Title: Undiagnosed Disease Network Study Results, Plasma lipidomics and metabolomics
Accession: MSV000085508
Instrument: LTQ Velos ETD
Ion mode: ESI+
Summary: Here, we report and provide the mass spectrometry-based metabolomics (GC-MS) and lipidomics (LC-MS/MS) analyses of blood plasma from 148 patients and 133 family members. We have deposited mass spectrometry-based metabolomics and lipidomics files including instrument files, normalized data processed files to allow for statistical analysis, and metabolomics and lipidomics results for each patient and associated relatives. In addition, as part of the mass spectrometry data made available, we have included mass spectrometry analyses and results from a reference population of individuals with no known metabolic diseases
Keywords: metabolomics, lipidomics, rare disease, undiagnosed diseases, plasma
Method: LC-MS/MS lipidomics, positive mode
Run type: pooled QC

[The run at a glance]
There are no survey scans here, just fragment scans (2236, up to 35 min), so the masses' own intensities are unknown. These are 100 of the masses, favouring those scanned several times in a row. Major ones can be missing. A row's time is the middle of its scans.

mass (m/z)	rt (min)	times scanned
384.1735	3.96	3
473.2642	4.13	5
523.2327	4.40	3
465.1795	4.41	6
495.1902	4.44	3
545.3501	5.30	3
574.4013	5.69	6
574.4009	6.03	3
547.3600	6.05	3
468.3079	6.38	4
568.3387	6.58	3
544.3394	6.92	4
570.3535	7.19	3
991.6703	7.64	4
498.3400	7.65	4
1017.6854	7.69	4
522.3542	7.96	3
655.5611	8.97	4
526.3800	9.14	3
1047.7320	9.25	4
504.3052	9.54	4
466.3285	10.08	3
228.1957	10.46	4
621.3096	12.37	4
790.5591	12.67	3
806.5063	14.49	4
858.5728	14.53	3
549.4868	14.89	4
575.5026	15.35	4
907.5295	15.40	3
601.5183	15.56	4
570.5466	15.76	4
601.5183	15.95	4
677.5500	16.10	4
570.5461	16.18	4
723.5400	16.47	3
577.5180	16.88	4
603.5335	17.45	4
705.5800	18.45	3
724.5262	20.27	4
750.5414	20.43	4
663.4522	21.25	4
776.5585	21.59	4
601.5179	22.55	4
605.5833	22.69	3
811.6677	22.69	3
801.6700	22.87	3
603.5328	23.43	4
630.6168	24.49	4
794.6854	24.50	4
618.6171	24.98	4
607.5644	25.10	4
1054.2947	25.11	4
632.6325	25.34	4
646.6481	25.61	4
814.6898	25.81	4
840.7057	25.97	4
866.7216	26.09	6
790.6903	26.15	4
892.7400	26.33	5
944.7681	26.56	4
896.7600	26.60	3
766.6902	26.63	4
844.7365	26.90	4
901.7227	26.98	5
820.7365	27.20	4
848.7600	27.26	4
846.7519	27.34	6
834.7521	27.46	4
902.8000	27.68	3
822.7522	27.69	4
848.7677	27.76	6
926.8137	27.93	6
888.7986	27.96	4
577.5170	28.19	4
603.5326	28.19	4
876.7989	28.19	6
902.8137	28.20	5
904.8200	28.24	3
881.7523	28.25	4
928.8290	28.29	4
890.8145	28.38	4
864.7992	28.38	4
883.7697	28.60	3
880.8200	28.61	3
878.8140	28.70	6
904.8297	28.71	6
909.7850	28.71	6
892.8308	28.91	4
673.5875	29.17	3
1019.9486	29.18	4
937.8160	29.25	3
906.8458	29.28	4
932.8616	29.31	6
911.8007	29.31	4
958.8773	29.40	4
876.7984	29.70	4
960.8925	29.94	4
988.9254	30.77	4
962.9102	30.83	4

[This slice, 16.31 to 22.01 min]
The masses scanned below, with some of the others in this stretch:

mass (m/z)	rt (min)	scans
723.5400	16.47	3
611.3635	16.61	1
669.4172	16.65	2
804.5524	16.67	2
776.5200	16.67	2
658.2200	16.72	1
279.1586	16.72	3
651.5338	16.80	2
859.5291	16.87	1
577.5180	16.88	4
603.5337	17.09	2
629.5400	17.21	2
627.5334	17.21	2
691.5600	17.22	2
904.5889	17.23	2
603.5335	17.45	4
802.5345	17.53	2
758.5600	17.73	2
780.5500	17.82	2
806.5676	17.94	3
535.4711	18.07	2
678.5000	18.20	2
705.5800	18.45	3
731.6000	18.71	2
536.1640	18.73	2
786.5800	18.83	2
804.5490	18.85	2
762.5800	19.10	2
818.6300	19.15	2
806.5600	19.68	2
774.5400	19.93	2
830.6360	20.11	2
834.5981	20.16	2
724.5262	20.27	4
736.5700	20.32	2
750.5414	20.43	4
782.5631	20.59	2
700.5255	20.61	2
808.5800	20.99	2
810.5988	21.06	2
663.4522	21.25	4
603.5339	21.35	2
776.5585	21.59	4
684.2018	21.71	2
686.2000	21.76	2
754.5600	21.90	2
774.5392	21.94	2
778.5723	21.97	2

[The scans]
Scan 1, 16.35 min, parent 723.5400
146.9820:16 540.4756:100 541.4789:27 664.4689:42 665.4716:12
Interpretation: Tentatively the lipid SM 34:2;O2 (C39H77N2O6P, [M+Na]+). (p = 0.53).
Assigned peaks:
  146.9820: C2H5NaO4P+
  664.4689: C36H68NNaO6P+ (loss of C3H9N)

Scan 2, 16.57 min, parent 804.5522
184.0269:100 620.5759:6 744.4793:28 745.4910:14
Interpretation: Composition C46H79NO8P+; not identified further. This scan alone may not settle the call.

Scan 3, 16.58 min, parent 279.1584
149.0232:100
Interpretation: C16H23O4+; most likely C16H22O4 as [M+H]+. No structure assigned. (p = 0.77). Class: Benzene and substituted derivatives.
Possible structures for C16H22O4 [M+H]+ (probability):
  Dibutyl phthalate, CCCCOC(=O)c1ccccc1C(=O)OCCCC, p=0.27
  Diisobutyl phthalate, CC(C)COC(=O)c1ccccc1C(=O)OCC(C)C, p=0.06
  Octyl hydrogen phthalate, CCCCCCCCOC(=O)c1ccccc1C(=O)O, p=0.05
  other, p=0.62
Assigned peaks:
  149.0232: C8H5O3+ (loss of C8H18O)

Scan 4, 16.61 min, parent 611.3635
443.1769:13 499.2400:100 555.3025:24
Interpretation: Tentative composition C40H52O3P+. (p = 0.66). Class: Benzene and substituted derivatives.
Possible structures for C40H51O3P [M+H]+ (probability):
  CC(C)(C)c1ccc(OP(Oc2ccc(-c3ccccc3)cc2)Oc2ccc(C(C)(C)C)cc2C(C)(C)C)c(C(C)(C)C)c1 (in silico), p=0.10
  other, p=0.90
Assigned peaks:
  443.1769: C28H28O3P+ (loss of C12H24)
  499.2400: C32H36O3P+ (loss of C8H16)
  555.3025: C36H44O3P+ (loss of C4H8)

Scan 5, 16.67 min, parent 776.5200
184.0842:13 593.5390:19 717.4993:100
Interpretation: Tentative composition C44H75NO8P+. This scan alone may not settle the call. Some main peaks are unassigned, so the spectrum may be mixed.

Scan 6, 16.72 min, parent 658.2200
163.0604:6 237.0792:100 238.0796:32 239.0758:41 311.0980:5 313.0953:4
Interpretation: Tentative formulas, best first: C24H41N3O16P+, score 0.08.

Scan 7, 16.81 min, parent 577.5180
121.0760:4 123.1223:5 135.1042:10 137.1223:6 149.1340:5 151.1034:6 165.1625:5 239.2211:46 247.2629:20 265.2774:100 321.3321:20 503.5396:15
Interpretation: Tentative composition C37H69O4+. Some main peaks are unassigned, so the spectrum may be mixed.

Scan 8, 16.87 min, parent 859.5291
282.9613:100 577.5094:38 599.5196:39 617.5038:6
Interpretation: Tentative composition C45H80O13P+. This scan alone may not settle the call.

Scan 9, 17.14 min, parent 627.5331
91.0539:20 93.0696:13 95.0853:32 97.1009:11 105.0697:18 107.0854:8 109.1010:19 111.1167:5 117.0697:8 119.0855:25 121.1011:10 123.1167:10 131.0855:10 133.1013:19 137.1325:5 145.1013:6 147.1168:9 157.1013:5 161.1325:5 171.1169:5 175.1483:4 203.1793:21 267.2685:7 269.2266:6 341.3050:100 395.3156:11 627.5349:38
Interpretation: Tentative composition C41H71O4+.
Assigned peaks:
  91.0539: C7H7+
  93.0696: C7H9+
  95.0853: C7H11+
  97.1009: C7H13+
  105.0697: C8H9+
  107.0854: C8H11+
  109.1010: C8H13+
  111.1167: C8H15+
  117.0697: C9H9+
  119.0855: C9H11+
  121.1011: C9H13+
  123.1167: C9H15+
  131.0855: C10H11+
  133.1013: C10H13+
  137.1325: C10H17+
  145.1013: C11H13+
  147.1168: C11H15+
  157.1013: C12H13+
  161.1325: C12H17+
  171.1169: C13H15+
  175.1483: C13H19+
  203.1793: C15H23+
  267.2685: C18H35O+
  269.2266: C20H29+
  341.3050: C21H41O3+
  395.3156: C24H43O4+
  627.5349: C41H71O4+ precursor

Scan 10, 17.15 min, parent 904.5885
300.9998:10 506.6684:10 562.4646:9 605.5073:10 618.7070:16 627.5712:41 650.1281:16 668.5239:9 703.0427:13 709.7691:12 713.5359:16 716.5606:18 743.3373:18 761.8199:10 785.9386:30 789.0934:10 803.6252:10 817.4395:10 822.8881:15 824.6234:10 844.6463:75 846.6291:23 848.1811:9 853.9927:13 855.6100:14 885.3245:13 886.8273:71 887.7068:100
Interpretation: Tentative composition C47H87NO13P+. Some main peaks are unassigned, so the spectrum may be mixed.

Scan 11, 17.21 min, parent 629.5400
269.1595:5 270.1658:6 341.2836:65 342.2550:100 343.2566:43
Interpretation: Tentative composition C41H71O4+.

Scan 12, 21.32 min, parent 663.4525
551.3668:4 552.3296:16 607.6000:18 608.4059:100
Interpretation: Composition C42H64O4P+; not identified further. This scan alone may not settle the call. Some main peaks are unassigned, so the spectrum may be mixed.

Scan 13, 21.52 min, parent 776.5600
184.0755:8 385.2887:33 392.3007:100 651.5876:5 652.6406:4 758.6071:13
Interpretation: Composition C45H79NO7P+; not identified further.

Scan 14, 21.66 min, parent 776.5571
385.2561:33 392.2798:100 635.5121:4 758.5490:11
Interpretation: Likely the lipid PE O-40:7 (C45H78NO7P, [M+H]+). This scan alone may not settle the call. (p = 0.87).
Assigned peaks:
  392.2798: C23H38NO4+
  758.5490: C45H77NO6P+ (loss of H2O)

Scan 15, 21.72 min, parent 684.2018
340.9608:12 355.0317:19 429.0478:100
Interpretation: Likely siloxane background ion. This scan alone may not settle the call. (p = 0.93)

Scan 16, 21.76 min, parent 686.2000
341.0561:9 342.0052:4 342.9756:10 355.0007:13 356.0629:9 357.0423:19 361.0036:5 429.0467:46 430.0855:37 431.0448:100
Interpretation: Likely siloxane background ion. This scan alone may not settle the call. (p = 0.93)

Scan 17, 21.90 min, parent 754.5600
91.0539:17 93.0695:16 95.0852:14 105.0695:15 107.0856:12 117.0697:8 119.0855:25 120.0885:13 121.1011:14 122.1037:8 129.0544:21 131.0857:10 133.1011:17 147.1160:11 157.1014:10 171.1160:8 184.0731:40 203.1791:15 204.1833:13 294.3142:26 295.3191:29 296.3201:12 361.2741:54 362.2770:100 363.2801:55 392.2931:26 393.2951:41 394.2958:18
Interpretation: Low-mass fragments fit 171.1160 C13H15+, 157.1014 C12H13+, 147.1160 C11H15+, 133.1011 C10H13+, 131.0857 C10H11+, 129.0544 C6H9O3+, 121.1011 C9H13+, 119.0855 C9H11+, 117.0697 C9H9+, 107.0856 C8H11+, 105.0695 C8H9+, 95.0852 C7H11+, 93.0695 C7H9+, 91.0539 C7H7+. Commonly read as 91.0539 (benzyl or tropylium), though other structures fit.

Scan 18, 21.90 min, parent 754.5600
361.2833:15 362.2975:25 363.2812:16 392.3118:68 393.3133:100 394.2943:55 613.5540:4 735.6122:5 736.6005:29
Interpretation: Tentative formulas, best first: C46H76NO7+, score 0.56. The first would be C46H75NO7 as [M+H]+. Assuming C46H76NO7+: fragment formulas: 613.5540 C41H73O3+, 394.2943 C23H40NO4+, 393.3133 C28H41O+.

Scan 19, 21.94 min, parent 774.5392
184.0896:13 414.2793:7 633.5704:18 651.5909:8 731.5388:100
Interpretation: Tentative composition C45H77NO7P+.
Assigned peaks:
  414.2793: C29H36NO+
  731.5388: C44H76O6P+ (loss of HNCO)

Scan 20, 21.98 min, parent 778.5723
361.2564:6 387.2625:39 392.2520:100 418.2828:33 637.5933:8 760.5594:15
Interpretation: Tentative composition C45H81NO7P+. This scan alone may not settle the call.

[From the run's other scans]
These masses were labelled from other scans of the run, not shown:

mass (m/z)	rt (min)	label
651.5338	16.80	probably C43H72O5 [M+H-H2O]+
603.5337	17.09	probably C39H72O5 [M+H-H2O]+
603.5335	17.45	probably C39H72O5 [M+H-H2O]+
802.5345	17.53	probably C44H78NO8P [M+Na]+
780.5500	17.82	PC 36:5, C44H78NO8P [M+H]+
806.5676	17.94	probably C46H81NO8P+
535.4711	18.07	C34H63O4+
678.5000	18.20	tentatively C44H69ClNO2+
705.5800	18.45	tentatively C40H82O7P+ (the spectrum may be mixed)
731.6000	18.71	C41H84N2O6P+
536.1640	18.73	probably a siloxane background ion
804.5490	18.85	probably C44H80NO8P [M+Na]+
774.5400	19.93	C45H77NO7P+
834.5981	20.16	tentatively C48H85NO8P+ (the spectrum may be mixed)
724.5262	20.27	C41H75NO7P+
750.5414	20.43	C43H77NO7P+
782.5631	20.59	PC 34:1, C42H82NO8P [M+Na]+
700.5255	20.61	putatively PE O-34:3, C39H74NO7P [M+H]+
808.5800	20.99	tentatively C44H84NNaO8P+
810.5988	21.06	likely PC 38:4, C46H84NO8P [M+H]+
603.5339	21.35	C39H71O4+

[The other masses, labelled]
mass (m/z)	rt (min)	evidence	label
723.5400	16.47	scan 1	tentatively SM 34:2;O2, C39H77N2O6P [M+Na]+
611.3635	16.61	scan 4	tentatively C40H52O3P+
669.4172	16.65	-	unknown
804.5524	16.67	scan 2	probably C46H79NO8P+
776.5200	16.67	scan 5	tentatively C44H75NO8P+ (the spectrum may be mixed)
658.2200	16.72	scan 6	unknown
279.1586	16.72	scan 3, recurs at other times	probably C16H22O4 [M+H]+ (perhaps background, or a peak's tail)
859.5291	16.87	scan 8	tentatively C45H80O13P+
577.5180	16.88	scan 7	tentatively C37H69O4+ (the spectrum may be mixed)
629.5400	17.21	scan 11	perhaps an isotope peak of C41H71O4+
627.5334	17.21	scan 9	tentatively C41H71O4+
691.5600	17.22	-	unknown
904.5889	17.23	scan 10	tentatively C47H87NO13P+ (the spectrum may be mixed)
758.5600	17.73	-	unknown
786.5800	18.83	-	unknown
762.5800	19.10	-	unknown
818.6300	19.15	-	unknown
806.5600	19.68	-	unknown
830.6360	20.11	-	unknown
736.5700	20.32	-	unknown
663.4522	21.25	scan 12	probably C42H64O4P+ (the spectrum may be mixed)
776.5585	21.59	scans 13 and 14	likely PE O-40:7, C45H78NO7P [M+H]+
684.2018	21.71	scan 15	probably a siloxane background ion
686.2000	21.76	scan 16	probably a siloxane background ion
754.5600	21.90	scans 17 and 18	unknown
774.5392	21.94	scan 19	tentatively C45H77NO7P+
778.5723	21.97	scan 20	tentatively C45H81NO7P+